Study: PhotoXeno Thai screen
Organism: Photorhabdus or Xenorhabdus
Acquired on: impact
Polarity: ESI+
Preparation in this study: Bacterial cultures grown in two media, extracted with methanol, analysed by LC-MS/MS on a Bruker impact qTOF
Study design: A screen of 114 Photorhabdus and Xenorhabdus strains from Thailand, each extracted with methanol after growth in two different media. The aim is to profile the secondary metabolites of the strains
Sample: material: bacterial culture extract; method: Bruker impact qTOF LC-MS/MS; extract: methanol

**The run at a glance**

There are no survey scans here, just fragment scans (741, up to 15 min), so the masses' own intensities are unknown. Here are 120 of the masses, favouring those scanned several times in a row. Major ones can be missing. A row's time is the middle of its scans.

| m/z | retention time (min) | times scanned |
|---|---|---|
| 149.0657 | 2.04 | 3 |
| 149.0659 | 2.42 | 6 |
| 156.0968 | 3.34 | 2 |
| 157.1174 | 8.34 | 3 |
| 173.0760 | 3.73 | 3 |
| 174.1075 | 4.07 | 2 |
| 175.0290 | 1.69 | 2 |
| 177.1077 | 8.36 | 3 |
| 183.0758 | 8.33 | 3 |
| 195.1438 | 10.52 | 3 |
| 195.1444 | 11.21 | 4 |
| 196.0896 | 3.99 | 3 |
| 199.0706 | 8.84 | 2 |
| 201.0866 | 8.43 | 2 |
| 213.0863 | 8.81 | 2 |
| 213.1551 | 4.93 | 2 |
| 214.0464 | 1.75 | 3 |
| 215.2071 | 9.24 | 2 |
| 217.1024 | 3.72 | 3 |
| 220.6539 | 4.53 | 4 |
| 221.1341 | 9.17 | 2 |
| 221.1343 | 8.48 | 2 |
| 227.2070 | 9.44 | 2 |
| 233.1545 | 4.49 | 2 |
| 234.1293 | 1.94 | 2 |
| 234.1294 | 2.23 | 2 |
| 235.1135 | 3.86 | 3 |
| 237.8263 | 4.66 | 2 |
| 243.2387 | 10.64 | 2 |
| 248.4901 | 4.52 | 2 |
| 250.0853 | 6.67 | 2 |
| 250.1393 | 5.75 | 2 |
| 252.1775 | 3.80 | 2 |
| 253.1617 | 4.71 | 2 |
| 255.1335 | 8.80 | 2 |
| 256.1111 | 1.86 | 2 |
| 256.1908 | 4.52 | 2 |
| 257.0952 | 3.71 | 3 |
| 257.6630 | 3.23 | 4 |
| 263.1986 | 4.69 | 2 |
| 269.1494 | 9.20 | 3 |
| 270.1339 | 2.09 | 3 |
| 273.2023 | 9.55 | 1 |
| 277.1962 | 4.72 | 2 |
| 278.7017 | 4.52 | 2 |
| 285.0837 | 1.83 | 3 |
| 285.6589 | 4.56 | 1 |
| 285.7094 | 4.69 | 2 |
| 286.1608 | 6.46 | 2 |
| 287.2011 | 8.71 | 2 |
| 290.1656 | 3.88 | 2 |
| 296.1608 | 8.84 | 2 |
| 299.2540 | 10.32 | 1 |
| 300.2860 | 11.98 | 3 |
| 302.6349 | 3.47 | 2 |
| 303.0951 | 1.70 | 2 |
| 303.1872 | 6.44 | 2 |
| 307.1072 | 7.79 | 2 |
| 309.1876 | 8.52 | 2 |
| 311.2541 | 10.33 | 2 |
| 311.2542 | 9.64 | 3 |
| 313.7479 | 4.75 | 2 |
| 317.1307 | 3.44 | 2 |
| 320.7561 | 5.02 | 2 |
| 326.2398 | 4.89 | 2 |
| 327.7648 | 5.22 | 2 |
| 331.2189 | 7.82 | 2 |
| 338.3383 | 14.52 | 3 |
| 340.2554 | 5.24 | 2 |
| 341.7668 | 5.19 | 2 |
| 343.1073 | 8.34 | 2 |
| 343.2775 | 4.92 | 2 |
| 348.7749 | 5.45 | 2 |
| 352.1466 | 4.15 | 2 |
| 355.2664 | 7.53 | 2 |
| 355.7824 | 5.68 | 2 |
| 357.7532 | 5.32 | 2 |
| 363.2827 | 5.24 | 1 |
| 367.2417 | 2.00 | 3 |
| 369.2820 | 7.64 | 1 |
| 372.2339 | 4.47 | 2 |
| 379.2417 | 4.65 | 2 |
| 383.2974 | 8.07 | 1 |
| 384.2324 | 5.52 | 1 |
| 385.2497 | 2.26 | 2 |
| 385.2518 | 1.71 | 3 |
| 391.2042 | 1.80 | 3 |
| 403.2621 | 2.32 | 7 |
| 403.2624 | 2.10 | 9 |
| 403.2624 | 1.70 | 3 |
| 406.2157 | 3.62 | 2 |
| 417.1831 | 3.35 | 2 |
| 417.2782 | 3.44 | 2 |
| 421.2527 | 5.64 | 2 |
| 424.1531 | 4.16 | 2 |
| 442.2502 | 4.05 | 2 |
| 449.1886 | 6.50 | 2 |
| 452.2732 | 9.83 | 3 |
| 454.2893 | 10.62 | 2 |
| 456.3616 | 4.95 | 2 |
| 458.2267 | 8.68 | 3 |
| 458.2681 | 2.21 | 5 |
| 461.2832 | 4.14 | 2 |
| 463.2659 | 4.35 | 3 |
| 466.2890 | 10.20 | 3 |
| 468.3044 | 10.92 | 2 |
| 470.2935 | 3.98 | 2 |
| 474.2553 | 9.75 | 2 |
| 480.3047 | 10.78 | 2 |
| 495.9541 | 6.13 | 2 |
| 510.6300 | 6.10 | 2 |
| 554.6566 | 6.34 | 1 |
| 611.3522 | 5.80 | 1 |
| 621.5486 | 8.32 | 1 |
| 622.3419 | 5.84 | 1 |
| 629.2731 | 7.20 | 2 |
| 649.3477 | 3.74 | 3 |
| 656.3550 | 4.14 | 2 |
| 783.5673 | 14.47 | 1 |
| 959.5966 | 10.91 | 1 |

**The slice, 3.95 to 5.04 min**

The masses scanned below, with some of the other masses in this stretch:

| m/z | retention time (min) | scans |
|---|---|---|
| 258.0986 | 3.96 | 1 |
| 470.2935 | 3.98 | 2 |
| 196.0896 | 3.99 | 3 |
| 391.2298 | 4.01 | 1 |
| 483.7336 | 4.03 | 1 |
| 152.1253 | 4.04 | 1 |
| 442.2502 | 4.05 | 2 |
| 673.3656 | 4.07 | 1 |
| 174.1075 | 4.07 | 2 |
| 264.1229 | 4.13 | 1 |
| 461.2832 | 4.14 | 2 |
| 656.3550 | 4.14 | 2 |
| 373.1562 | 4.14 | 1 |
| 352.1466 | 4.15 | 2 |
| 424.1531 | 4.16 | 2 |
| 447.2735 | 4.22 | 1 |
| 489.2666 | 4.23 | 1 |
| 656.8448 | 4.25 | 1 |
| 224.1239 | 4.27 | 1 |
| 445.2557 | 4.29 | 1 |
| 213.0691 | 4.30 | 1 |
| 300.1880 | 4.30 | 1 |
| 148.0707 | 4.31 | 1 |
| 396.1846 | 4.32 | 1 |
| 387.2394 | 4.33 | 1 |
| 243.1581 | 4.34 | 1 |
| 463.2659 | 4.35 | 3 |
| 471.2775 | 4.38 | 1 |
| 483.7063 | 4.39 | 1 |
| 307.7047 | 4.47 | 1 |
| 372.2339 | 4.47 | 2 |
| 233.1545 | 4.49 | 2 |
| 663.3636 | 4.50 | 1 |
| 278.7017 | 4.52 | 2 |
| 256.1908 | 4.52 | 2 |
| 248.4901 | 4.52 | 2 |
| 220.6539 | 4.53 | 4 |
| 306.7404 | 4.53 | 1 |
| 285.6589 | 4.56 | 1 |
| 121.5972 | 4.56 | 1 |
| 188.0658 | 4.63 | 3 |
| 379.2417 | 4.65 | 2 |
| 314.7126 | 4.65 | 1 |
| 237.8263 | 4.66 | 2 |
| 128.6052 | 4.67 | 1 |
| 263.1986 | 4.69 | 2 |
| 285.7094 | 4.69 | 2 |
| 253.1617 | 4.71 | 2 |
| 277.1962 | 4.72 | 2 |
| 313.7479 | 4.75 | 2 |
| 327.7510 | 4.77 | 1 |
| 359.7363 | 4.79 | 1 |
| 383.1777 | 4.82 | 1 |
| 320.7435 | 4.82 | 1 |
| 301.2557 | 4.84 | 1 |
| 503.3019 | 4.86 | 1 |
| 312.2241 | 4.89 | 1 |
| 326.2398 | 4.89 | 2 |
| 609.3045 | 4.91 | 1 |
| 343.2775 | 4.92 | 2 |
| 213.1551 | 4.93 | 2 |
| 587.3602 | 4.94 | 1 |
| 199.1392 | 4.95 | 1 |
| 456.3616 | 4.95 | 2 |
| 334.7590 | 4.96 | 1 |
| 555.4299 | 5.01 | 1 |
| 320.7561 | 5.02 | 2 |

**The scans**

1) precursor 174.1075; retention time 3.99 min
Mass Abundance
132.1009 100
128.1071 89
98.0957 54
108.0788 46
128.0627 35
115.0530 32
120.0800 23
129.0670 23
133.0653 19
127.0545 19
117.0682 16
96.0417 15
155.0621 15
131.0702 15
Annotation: Unknown.

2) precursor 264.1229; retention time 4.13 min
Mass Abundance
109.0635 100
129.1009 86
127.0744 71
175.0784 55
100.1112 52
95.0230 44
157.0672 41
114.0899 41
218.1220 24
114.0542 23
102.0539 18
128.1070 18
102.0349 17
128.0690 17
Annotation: Small ions: 102.0539 C4H8NO2+, 100.1112 C6H14N+.

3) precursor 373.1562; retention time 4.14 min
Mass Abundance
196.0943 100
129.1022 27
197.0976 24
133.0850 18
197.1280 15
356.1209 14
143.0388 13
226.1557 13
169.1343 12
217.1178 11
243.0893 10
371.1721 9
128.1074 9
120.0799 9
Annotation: Candidate ion formulas, none certain: C20H25N2O3S+, score 0.57. If right, neutral C20H24N2O3S, [M+H]+. Under C20H25N2O3S+: assigned product ions: 243.0893 C17H11N2+, 197.1280 C10H17N2O2+, 196.0943 C10H14NO3+, 169.1343 C9H17N2O+, 129.1022 C6H13N2O+, 128.1074 C7H14NO+, 120.0799 C8H10N+.

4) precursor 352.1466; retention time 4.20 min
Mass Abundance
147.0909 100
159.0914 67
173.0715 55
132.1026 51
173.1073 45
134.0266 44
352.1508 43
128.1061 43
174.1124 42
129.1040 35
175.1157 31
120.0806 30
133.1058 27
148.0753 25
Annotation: [M+H]+ of C16H21N3O6; best candidate, uncertain: Cc1cc2nc(C(N)=O)c(=O)n(CC(O)C(O)C(O)CO)c2cc1C. Estimated probability 0.56.
Possible structures for C16H21N3O6 [M+H]+ (probability):
Cc1cc2nc(C(N)=O)c(=O)n(CC(O)C(O)C(O)CO)c2cc1C, p=0.56
Cc1ccc2nc(C(N)=O)c(=O)n(CC(O)C(O)C(O)CO)c2c1C, p=0.08
something else, p=0.36
Peaks:
120.0806: C8H10N+
128.1061: C7H14NO+
132.1026: C6H14NO2+
147.0909: C9H11N2+
148.0753: C9H10NO+
159.0914: C10H11N2+
173.0715: C10H9N2O+
173.1073: C11H13N2+
174.1124: C8H16NO3+
352.1508: precursor

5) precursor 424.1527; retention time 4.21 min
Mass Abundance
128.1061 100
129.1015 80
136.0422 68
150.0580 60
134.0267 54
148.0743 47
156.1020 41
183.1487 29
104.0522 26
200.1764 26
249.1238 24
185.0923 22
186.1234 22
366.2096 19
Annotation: Unassigned.

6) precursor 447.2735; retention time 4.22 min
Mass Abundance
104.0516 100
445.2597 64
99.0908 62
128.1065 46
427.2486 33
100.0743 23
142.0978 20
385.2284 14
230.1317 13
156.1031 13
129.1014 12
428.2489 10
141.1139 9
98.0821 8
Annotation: Small ions: 99.0908 C5H11N2+.

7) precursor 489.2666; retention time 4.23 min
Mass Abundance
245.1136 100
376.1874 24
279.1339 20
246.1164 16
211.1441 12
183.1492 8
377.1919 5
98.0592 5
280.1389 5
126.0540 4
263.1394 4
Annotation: Ion C25H37N4O6+, likely [M+H]+ of C25H36N4O6; structure open. Estimated probability 0.82. Class: Polypeptides. A better scan would help confirm this.
Possible structures for C25H36N4O6 [M+H]+ (probability):
CC(C)CC(N)C(=O)N1CCCC1C(=O)N1CCCC1C(=O)NC(Cc1ccc(O)cc1)C(=O)O (in silico), p=0.07
CCC(C)C(N)C(=O)N1CCCC1C(=O)N1CCCC1C(=O)NC(Cc1ccc(O)cc1)C(=O)O (in silico), p=0.07
something else, p=0.86
Peaks:
98.0592: C5H8NO+
126.0540: C6H8NO2+
183.1492: C10H19N2O+
211.1441: C11H19N2O2+

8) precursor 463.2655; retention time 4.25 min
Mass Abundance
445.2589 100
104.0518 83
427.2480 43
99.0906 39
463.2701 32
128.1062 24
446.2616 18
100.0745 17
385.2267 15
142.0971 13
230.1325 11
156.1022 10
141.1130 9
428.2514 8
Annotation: Candidate ion formulas, none certain: C19H39N6O5S+, score 0.09. Precursor loses H2O to 445.2589, 2 H2O to 427.2480. Small ions: 99.0906 C5H11N2+.

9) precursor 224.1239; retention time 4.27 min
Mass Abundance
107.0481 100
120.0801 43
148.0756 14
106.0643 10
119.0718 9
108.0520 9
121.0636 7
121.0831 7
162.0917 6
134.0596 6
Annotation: Best ion formula, uncertain: C12H18NO3+. A better scan would help confirm this. Estimated probability 0.71.
Peaks:
106.0643: C7H8N+
107.0481: C7H7O+
120.0801: C8H10N+
121.0636: C8H9O+
134.0596: C8H8NO+ (C4H10O2 lost)
148.0756: C9H10NO+ (C3H8O2 lost)
162.0917: C10H12NO+ (C2H6O2 lost)

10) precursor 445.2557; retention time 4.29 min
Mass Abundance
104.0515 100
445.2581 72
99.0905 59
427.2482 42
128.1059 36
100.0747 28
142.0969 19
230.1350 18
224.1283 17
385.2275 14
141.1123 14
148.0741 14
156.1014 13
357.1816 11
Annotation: Precursor loses H2O to 427.2482. Small ions: 99.0905 C5H11N2+.

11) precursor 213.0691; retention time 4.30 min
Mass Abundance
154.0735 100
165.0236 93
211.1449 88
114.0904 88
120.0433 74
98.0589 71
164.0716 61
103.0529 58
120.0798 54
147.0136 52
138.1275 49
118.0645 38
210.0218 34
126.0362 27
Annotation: No confident match or formula.

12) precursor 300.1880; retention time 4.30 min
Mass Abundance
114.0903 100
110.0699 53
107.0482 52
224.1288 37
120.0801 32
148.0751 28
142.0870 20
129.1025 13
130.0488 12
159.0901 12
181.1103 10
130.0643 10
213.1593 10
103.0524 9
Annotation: Candidate ion formulas, none certain: C14H26N3O4+, score 0.09.

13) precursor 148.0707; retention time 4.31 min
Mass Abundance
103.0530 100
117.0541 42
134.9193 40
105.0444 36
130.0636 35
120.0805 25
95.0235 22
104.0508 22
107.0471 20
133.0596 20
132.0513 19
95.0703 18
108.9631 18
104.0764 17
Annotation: Unknown.

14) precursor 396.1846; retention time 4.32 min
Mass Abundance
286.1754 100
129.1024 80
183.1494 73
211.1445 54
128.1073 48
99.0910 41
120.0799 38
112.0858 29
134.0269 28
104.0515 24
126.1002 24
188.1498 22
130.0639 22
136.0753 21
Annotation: Small ions: 99.0910 C5H11N2+.

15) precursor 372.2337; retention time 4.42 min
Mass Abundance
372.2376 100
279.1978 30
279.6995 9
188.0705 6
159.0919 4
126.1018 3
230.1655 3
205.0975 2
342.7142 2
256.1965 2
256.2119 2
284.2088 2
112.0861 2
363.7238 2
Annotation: Unknown.

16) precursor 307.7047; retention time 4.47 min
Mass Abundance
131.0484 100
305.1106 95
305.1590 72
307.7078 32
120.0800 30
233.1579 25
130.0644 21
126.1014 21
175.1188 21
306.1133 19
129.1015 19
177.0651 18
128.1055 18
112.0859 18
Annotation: Unknown.

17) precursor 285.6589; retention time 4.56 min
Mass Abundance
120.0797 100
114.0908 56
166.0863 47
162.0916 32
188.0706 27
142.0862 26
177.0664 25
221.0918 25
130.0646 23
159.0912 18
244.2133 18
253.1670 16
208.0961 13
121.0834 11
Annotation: Unassigned.

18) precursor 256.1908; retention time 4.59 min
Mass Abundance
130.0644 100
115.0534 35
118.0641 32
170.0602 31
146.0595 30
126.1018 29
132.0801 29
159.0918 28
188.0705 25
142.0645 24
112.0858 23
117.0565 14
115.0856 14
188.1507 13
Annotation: Candidate ion formulas, none certain: C14H26NO3+, score 0.15.

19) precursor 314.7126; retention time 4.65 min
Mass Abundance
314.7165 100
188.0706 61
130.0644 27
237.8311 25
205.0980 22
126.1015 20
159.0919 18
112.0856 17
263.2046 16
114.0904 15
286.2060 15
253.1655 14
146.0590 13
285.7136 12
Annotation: No confident match or formula.

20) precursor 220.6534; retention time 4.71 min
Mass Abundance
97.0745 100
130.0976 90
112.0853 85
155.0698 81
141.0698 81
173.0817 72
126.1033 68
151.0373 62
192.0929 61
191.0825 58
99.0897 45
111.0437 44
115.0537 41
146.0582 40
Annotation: No annotation.

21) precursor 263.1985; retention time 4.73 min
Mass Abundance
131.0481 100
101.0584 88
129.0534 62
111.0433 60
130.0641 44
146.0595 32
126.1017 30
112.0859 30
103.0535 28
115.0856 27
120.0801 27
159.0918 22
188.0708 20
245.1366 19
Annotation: Small ions: 115.0856 C5H11N2O+.

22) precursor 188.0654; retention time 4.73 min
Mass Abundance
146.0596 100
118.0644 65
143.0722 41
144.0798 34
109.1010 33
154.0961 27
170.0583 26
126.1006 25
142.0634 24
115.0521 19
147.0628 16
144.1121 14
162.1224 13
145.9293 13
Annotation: Best ion formula, uncertain: C9H11NNaO2+. This ion alone may not settle the call.

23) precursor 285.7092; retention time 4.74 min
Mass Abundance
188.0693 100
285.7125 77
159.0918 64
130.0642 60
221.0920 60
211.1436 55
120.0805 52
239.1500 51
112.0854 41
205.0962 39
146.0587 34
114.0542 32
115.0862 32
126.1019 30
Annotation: No annotation.

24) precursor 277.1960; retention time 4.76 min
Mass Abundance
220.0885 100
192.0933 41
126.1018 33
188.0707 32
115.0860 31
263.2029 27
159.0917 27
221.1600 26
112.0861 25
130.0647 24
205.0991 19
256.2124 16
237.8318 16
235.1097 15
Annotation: Small ions: 115.0860 C5H11N2O+.

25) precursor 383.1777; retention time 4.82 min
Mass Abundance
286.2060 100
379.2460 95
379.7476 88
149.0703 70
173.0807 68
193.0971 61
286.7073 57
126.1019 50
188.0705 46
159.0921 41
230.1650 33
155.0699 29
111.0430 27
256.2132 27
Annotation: Ion C18H27N2O7+, likely [M+H]+ of C18H26N2O7; structure open. A better scan would help confirm this. Estimated probability 0.86.
Peaks:
111.0430: C6H7O2+
149.0703: C8H9N2O+
155.0699: C8H11O3+
159.0921: C10H11N2+
173.0807: C8H13O4+
188.0705: C11H10NO2+
193.0971: C10H13N2O2+

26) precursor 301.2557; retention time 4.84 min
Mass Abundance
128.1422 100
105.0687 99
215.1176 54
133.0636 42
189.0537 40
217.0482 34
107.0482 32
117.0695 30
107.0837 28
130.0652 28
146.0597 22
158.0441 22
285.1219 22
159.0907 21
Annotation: Small ions: 128.1422 C8H18N+.

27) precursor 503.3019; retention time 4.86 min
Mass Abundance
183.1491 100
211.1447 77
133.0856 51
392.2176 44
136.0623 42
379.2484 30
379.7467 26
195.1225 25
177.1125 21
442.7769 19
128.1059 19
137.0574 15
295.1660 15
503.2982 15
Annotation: No confident match or formula.

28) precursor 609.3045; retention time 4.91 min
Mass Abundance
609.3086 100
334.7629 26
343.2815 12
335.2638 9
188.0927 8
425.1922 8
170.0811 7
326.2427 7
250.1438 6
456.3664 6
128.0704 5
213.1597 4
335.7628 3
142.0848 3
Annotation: Best ion formula, uncertain: C26H50NaO14+. This ion alone may not settle the call.

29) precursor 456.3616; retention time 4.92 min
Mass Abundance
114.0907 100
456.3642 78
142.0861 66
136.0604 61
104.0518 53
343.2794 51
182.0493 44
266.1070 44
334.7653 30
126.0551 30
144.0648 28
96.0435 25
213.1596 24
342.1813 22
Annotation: No confident match or formula.

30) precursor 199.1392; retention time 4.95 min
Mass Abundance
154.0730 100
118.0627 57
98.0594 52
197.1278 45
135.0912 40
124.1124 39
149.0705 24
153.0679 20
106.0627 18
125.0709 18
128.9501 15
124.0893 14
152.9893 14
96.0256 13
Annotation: Small ions: 124.1124 C8H14N+.

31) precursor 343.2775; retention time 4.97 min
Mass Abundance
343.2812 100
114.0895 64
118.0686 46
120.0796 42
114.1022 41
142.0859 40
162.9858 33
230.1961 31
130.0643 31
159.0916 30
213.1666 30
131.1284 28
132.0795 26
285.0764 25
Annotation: Best ion formula, uncertain: C16H35N6O2+. A better scan would help confirm this. Estimated probability 0.77.
Peaks:
114.1022: C5H12N3+
120.0796: C8H10N+
130.0643: C9H8N+
131.1284: C5H15N4+
132.0795: C9H10N+
142.0859: C7H12NO2+
159.0916: C10H11N2+
230.1961: C10H24N5O+
343.2812: precursor

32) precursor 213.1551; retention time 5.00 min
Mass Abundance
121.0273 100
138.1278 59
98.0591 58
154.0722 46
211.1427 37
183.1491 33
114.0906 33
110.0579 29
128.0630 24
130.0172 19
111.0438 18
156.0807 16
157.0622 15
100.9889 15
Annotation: Small ions: 138.1278 C9H16N+.

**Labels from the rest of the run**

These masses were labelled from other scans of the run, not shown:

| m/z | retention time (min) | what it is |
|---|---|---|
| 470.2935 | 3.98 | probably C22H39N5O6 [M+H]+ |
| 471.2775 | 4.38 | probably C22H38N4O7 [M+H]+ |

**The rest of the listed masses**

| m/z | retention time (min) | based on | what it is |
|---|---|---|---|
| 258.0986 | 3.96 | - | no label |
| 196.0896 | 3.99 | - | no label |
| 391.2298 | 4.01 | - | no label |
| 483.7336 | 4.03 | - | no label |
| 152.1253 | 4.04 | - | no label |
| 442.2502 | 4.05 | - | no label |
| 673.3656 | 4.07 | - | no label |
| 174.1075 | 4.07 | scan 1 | no label |
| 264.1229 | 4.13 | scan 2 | no label |
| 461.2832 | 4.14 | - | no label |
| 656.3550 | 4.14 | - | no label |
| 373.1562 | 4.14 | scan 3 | no label |
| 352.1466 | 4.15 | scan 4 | tentatively Cc1cc2nc(C(N)=O)c(=O)n(CC(O)C(O)C(O)CO)c2cc1C, C16H21N3O6 [M+H]+ |
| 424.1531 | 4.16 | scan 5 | no label |
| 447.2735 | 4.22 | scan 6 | no label |
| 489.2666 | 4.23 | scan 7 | probably C25H36N4O6 [M+H]+ |
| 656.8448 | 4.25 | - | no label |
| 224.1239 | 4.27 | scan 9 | tentatively C12H18NO3+ |
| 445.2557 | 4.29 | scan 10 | no label |
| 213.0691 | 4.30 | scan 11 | no label |
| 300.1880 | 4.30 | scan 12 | no label |
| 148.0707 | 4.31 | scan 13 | no label |
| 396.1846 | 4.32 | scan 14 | no label |
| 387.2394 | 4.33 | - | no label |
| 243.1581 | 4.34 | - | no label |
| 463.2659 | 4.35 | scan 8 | no label |
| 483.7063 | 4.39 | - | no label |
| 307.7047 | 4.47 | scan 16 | no label |
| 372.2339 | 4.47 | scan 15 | no label |
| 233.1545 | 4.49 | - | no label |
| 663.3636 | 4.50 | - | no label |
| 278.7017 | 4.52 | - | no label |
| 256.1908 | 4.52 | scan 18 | no label |
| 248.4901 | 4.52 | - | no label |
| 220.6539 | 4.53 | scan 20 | no label |
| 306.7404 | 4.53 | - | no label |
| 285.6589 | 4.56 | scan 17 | no label |
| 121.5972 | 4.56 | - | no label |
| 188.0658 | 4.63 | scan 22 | tentatively C9H11NNaO2+ |
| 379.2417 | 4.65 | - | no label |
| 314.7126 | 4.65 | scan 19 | no label |
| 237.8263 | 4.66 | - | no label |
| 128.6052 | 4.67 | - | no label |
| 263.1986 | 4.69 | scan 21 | no label |
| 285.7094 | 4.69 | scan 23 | no label |
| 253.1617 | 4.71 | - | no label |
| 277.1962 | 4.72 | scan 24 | no label |
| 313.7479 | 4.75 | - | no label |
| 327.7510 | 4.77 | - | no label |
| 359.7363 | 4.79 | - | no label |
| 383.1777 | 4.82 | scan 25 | probably C18H26N2O7 [M+H]+ |
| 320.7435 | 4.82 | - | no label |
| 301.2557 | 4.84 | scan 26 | no label |
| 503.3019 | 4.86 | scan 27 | no label |
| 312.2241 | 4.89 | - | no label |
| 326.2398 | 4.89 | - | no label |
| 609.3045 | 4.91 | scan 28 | tentatively C26H50NaO14+ |
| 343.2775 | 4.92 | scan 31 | tentatively C16H35N6O2+ |
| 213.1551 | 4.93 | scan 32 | no label |
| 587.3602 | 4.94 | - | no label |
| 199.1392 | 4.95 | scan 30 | no label |
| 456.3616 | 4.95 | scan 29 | no label |
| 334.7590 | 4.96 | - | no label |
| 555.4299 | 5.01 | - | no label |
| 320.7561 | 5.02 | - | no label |